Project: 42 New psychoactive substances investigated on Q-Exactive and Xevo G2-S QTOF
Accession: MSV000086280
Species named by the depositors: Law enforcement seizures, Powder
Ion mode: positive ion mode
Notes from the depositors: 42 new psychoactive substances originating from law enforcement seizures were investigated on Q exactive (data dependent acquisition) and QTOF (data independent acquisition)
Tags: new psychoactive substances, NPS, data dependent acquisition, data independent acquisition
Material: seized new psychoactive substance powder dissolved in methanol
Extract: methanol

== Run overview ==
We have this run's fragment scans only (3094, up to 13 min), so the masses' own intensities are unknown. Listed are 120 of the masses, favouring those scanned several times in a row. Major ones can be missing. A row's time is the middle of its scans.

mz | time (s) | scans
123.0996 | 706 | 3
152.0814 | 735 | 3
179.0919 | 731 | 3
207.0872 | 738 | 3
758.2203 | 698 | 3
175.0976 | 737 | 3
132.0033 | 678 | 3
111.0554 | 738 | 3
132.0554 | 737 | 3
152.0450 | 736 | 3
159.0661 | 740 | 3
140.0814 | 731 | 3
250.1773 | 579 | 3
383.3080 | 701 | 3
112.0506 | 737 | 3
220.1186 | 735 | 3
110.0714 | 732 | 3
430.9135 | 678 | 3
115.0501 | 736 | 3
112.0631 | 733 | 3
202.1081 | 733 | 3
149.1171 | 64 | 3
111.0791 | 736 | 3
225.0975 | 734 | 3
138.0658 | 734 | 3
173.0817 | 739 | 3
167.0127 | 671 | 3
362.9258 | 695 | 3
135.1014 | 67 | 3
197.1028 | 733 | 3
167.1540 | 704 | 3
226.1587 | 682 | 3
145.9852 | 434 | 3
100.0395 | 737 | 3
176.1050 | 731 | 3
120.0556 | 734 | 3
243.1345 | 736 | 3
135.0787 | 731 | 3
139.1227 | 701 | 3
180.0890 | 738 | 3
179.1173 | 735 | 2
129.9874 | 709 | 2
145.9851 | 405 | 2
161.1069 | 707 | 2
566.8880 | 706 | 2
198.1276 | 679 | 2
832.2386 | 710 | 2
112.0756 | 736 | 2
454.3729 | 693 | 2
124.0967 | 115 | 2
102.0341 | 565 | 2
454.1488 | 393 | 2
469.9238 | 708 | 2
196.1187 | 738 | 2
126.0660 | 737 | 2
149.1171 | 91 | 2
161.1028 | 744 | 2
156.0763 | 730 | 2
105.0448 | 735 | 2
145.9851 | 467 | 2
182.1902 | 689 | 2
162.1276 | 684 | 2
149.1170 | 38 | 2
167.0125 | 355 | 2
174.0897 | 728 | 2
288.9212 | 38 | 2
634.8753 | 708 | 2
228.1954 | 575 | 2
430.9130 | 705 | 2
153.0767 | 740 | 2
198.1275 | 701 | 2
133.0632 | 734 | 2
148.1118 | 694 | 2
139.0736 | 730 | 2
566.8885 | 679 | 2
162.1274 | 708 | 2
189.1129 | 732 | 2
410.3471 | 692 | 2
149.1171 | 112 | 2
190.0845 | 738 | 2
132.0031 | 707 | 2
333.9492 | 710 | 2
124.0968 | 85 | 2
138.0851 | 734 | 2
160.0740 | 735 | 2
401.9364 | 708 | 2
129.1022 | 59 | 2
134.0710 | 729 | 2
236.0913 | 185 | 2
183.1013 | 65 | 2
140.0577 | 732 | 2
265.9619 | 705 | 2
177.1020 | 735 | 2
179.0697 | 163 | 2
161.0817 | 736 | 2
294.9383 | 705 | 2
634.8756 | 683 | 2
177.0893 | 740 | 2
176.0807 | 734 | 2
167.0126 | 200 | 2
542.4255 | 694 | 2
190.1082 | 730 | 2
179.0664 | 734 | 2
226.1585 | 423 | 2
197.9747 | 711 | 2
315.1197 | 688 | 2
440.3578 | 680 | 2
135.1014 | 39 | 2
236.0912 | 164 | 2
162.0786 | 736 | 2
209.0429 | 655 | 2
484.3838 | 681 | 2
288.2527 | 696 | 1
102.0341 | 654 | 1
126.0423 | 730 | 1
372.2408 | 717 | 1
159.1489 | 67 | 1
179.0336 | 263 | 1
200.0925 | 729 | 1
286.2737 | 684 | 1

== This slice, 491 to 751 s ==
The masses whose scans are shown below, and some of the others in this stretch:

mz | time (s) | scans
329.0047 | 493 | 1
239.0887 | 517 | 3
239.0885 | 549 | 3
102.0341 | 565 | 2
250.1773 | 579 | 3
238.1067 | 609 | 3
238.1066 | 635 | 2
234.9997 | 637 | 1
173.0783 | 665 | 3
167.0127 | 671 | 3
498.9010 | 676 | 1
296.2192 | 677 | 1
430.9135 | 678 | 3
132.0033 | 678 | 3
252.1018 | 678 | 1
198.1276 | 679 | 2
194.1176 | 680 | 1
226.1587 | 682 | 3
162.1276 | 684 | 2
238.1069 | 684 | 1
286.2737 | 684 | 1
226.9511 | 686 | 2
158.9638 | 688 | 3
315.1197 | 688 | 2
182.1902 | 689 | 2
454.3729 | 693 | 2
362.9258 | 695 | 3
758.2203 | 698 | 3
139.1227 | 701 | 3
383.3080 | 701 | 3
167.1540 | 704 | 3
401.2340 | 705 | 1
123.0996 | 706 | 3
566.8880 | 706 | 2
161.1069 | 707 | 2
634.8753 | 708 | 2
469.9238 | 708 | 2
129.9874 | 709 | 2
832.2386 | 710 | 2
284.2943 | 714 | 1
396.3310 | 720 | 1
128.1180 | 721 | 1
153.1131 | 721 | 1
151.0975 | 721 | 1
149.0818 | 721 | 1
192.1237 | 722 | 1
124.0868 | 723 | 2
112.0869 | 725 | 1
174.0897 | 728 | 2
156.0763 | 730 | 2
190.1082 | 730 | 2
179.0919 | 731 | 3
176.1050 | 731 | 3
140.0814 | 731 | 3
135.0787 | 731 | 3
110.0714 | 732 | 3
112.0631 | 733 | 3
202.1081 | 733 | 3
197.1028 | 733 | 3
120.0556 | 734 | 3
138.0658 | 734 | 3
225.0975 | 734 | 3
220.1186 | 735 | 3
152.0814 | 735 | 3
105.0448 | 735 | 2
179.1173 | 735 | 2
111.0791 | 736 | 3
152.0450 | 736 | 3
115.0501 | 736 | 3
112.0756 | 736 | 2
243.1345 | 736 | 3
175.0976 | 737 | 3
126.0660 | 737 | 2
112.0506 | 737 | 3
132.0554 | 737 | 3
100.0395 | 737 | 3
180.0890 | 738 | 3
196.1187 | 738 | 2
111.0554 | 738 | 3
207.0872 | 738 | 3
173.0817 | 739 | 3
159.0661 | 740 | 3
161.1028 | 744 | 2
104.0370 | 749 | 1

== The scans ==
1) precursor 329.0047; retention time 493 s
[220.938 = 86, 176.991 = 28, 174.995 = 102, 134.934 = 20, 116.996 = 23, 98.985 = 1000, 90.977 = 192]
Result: Likely inorganic or metal-containing ion. Estimated probability 0.80.

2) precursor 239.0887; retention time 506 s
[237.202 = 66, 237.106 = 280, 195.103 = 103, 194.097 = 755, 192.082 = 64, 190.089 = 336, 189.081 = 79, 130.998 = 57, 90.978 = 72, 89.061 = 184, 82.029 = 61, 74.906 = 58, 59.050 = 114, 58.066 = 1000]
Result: The ion is C10H16NaO5+. This ion alone may not settle the call. Much of the strong signal is not assigned to this ion.

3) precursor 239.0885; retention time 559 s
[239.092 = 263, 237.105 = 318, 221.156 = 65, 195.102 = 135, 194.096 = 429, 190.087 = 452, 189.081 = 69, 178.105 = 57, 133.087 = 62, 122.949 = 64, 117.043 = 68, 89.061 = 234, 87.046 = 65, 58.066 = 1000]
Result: The ion is C10H16NaO5+. This ion alone may not settle the call. Much of the strong signal is not assigned to this ion.

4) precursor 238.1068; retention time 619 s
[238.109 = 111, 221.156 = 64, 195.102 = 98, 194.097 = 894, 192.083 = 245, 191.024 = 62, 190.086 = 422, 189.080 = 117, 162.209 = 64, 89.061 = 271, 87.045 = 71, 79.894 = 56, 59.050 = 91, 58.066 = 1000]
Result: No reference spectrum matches. No formula scored well. Low-mass fragments fit 89.061 C4H9O2+, 87.045 C4H7O2+, 59.050 C3H7O+, 58.066 C3H8N+. Commonly read as 89.061 (polyethylene glycol unit), though other structures fit.

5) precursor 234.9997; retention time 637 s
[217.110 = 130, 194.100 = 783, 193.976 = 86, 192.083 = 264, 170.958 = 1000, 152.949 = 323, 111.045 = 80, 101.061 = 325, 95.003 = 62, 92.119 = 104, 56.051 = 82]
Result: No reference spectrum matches. No formula scored well.

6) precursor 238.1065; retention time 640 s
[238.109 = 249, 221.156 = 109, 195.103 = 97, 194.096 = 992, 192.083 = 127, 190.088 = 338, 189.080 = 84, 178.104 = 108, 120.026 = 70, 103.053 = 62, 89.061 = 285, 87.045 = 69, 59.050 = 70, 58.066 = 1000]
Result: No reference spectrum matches. Ranked ion formulas (unconfirmed): C12H16NO4+ 0.81. If right, neutral C12H15NO4, [M+H]+. Low-mass fragments fit 89.061 C4H9O2+, 87.045 C4H7O2+, 59.050 C3H7O+, 58.066 C3H8N+. Commonly read as 89.061 (polyethylene glycol unit), though other structures fit.

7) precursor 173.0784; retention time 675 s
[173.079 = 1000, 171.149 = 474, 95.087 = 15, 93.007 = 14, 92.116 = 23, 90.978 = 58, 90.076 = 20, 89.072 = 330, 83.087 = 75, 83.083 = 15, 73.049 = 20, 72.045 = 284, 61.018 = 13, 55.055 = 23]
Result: The ion is C6H14NaO4+. This ion alone may not settle the call.

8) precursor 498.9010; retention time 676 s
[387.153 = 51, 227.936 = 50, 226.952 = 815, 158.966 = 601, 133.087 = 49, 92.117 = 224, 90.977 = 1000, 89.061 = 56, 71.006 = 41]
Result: Likely salt cluster ion. Estimated probability 0.96.

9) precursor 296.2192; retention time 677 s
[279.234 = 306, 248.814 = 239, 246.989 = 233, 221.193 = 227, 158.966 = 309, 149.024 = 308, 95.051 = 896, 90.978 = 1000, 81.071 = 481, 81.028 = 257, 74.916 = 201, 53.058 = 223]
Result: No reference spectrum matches. No formula scored well. Low-mass fragments fit 95.051 C6H7O+, 81.071 C6H9+.

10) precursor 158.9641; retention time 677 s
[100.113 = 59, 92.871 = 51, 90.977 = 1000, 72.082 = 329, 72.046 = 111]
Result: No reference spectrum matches. No formula scored well.

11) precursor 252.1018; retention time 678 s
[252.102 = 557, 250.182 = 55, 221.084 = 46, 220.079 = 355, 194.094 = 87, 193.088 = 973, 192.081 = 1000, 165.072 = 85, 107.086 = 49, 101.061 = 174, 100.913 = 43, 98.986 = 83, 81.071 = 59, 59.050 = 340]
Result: Tentatively methyl benzo[b][1]benzazepine-11-carboxylate, COC(=O)N1c2ccccc2C=Cc2ccccc21 (C16H13NO2, [M+H]+). Estimated probability 0.59.
Chance of each structure for C16H13NO2 [M+H]+:
  methyl benzo[b][1]benzazepine-11-carboxylate, COC(=O)N1c2ccccc2C=Cc2ccccc21: 0.59
  none of these: 0.41

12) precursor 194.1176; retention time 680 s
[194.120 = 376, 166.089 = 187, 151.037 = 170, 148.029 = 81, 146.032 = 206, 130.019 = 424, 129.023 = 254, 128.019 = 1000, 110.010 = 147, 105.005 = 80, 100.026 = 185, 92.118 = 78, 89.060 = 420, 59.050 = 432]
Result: Best ion formula, uncertain: C11H16NO2+. Much of the strong signal is not assigned to this ion.

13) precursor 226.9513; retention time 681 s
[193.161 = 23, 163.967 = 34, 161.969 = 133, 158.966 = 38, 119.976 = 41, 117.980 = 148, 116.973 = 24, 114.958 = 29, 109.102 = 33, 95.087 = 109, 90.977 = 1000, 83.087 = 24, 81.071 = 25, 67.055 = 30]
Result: Likely salt cluster ion. Estimated probability 0.93.

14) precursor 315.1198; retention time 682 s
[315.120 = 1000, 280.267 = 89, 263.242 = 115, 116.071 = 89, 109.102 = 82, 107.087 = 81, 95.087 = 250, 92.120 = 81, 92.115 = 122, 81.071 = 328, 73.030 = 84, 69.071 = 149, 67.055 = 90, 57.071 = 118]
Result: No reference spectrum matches. No formula scored well. Low-mass fragments fit 95.087 C7H11+, 81.071 C6H9+, 69.071 C5H9+, 67.055 C5H7+, 57.071 C4H9+.

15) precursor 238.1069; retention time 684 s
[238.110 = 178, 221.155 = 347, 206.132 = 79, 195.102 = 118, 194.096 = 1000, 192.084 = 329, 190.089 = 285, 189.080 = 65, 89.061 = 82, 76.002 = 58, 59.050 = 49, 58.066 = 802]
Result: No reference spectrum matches. No formula scored well. Low-mass fragments fit 89.061 C4H9O2+, 58.066 C3H8N+.

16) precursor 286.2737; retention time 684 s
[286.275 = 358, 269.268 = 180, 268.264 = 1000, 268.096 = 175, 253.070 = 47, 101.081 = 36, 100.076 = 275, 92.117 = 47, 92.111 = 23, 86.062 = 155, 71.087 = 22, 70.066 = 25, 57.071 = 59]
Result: C17H36NO2+; most likely C17H35NO2 as [M+H]+. No structure assigned. Estimated probability 0.87.

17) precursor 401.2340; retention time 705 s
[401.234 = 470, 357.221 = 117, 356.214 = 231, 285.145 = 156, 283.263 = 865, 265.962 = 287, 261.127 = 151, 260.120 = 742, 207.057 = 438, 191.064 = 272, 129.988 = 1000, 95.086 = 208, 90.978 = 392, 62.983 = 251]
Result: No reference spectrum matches. No formula scored well. Losses from the precursor: CH3NO to 356.214. Low-mass fragments fit 95.086 C7H11+.

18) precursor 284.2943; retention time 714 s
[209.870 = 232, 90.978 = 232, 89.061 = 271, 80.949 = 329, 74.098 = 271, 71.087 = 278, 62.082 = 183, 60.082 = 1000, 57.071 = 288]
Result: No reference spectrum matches. No formula scored well. Low-mass fragments fit 74.098 C4H12N+, 71.087 C5H11+, 60.082 C3H10N+, 57.071 C4H9+.

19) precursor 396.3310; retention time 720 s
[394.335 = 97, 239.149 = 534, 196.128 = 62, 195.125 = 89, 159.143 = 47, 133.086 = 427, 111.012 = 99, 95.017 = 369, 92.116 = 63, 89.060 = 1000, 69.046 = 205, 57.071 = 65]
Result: C20H46NO6+; most likely C20H42O6 as [M+NH4]+. No structure assigned. Estimated probability 0.97. Class: Organooxygen compounds.
Chance of each structure for C20H42O6 [M+NH4]+:
  CCCCCCCCC(C)OCCOCCOCCOCCOCCO: 0.13
  2-[2-[2-[2-(2-decoxyethoxy)ethoxy]ethoxy]ethoxy]ethanol, CCCCCCCCCCOCCOCCOCCOCCOCCO: 0.07
  CCCCCCCC(CC)OCCOCCOCCOCCOCCO: 0.06
  CCCCCCC(CCC)OCCOCCOCCOCCOCCO: 0.04
  none of these: 0.70

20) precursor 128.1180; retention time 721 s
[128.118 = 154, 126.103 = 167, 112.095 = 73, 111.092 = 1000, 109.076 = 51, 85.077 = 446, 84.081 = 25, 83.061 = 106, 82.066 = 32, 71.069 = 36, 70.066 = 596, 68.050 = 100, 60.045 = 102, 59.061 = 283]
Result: The ion is C6H14N3+. Estimated probability 1.00.
Chance of each structure for C6H13N3 [M+H]+:
  2-(2-methyl-4,5-dihydroimidazol-1-yl)ethanamine, CC1=NCCN1CCN: 0.10
  none of these: 0.90

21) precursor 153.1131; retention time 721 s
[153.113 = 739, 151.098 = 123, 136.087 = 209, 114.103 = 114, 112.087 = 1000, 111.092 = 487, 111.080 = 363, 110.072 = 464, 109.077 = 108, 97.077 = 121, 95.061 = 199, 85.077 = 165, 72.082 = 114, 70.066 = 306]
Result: The ion is C7H13N4+. Estimated probability 1.00.

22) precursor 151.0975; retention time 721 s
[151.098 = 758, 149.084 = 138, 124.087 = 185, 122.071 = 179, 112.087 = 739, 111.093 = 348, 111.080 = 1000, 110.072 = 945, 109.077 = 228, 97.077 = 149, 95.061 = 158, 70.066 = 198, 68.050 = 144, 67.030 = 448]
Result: The ion is C7H11N4+. Estimated probability 0.99.

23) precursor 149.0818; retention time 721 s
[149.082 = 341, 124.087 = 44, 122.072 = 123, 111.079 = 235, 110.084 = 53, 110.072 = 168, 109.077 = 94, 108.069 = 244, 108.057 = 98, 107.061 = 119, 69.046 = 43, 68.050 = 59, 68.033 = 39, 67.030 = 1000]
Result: C7H9N4+; most likely C7H8N4 as [M+H]+. No structure assigned. Estimated probability 0.84.
Chance of each structure for C7H8N4 [M+H]+:
  (2,6-dimethylpyrimidin-4-yl)cyanamide, Cc1cc(NC#N)nc(C)n1: 0.07
  5,7-dimethyl-[1,2,4]triazolo[1,5-a]pyrimidine, Cc1cc(C)n2ncnc2n1: 0.07
  5,7-dimethyl-[1,2,4]triazolo[4,3-c]pyrimidine, Cc1cc2nncn2c(C)n1: 0.05
  5,7-Dimethyl-[1,2,4]triazolo[4,3-a]pyrimidine, Cc1cc(C)n2cnnc2n1: 0.03
  none of these: 0.78

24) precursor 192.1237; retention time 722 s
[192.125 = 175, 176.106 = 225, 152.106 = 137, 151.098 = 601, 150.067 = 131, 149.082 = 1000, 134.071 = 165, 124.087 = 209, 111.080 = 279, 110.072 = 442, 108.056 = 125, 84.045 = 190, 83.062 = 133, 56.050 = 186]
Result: The ion is C9H14N5+. Estimated probability 0.98.

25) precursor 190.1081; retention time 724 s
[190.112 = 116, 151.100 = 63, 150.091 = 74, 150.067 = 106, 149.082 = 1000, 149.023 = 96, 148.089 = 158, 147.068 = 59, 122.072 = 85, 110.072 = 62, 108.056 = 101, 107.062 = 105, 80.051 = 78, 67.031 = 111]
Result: The ion is C9H12N5+. Estimated probability 0.99.

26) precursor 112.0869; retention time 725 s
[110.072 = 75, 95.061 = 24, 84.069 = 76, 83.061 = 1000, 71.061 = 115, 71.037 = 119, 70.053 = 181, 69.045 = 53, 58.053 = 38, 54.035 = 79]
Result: Best ion formula, uncertain: C5H10N3+. Possibly formed in the source. Estimated probability 0.82.

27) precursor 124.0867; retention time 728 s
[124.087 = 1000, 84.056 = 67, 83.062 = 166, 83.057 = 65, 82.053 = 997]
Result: The ion is C6H10N3+. Estimated probability 0.99.

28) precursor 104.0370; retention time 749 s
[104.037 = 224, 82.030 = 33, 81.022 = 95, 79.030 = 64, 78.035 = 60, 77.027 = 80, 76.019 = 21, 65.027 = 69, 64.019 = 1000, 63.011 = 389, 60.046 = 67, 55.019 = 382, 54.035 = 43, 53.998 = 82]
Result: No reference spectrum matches. No formula scored well. Low-mass fragments fit 64.019 C4H2N+, 60.046 C2H6NO+, 55.019 C3H3O+.

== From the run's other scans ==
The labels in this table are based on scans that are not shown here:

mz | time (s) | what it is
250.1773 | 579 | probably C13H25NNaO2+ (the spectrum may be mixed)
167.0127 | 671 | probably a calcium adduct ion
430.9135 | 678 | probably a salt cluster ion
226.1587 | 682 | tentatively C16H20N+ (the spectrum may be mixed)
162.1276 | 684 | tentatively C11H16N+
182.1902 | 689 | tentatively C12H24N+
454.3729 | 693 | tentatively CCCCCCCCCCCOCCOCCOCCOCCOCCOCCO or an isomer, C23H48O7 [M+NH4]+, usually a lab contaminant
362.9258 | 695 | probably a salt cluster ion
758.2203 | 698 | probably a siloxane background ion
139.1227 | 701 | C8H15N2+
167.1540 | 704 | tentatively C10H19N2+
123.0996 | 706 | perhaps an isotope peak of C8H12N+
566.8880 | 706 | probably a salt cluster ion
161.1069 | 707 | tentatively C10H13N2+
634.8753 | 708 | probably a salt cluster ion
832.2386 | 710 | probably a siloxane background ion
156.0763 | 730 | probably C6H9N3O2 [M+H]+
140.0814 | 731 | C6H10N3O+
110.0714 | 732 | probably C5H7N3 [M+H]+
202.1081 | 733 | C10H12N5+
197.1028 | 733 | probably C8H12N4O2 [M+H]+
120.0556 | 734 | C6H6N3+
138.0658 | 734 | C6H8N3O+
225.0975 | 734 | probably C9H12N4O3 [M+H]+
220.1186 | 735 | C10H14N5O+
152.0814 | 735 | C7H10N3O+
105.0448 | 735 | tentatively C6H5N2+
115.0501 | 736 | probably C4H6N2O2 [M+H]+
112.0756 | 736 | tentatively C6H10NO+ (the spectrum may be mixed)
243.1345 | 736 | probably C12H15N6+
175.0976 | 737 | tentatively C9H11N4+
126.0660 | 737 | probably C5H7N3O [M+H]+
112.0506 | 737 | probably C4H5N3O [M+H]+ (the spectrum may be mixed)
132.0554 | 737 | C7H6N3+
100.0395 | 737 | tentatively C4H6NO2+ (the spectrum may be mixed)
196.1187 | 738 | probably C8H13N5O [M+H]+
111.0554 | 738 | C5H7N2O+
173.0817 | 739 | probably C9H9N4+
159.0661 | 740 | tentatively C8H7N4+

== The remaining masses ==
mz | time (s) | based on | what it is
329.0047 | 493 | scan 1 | probably an inorganic or metal-containing ion
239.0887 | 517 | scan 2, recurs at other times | probably C10H16NaO5+ (the spectrum may be mixed) (perhaps background, or a peak's tail)
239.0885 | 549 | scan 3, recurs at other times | probably C10H16NaO5+ (the spectrum may be mixed) (perhaps background, or a peak's tail)
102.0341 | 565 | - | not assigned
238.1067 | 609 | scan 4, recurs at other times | not assigned (perhaps background, or a peak's tail)
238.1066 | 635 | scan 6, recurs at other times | not assigned (perhaps background, or a peak's tail)
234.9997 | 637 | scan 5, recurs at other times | not assigned (perhaps background, or a peak's tail)
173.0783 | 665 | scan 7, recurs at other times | probably C6H14NaO4+ (perhaps background, or a peak's tail)
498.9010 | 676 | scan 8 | probably a salt cluster ion
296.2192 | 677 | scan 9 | not assigned
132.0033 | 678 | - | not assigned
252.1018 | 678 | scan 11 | tentatively methyl benzo[b][1]benzazepine-11-carboxylate, C16H13NO2 [M+H]+
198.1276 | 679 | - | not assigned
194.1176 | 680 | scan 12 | tentatively C11H16NO2+ (the spectrum may be mixed)
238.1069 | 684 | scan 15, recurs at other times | not assigned (perhaps background, or a peak's tail)
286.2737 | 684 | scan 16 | probably C17H35NO2 [M+H]+
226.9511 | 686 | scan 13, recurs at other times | probably a salt cluster ion (perhaps background, or a peak's tail)
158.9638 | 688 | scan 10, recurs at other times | not assigned (perhaps background, or a peak's tail)
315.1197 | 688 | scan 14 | not assigned
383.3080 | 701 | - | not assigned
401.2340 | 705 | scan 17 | not assigned
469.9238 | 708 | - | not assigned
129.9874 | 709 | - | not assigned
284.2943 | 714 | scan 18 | not assigned
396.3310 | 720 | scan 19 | probably C20H42O6 [M+NH4]+
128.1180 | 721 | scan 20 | C6H14N3+
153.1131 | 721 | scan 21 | C7H13N4+
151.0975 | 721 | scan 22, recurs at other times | C7H11N4+ (perhaps background, or a peak's tail)
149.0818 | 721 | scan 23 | probably C7H8N4 [M+H]+
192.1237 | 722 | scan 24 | C9H14N5+
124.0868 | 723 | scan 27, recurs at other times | C6H10N3+ (perhaps background, or a peak's tail)
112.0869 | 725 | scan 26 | tentatively C5H10N3+
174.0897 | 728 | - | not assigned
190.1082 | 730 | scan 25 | C9H12N5+
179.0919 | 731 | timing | probably [M+H-H2O]+ of the molecule that gives 197.1028 (C8H12N4O2)
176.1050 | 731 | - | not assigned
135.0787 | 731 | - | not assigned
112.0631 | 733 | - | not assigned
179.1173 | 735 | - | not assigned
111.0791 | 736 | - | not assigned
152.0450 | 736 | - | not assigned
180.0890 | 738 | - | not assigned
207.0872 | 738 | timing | probably [M+H-H2O]+ of the molecule that gives 225.0975 (C9H12N4O3)
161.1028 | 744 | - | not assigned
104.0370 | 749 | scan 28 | not assigned

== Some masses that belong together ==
- At 733 s, 2 masses probably come from one molecule, C8H12N4O2: 197.1028 [M+H]+ and 179.0919 [M+H-H2O]+.
- At 734 s, 2 masses probably come from one molecule, C9H12N4O3: 225.0975 [M+H]+ and 207.0872 [M+H-H2O]+.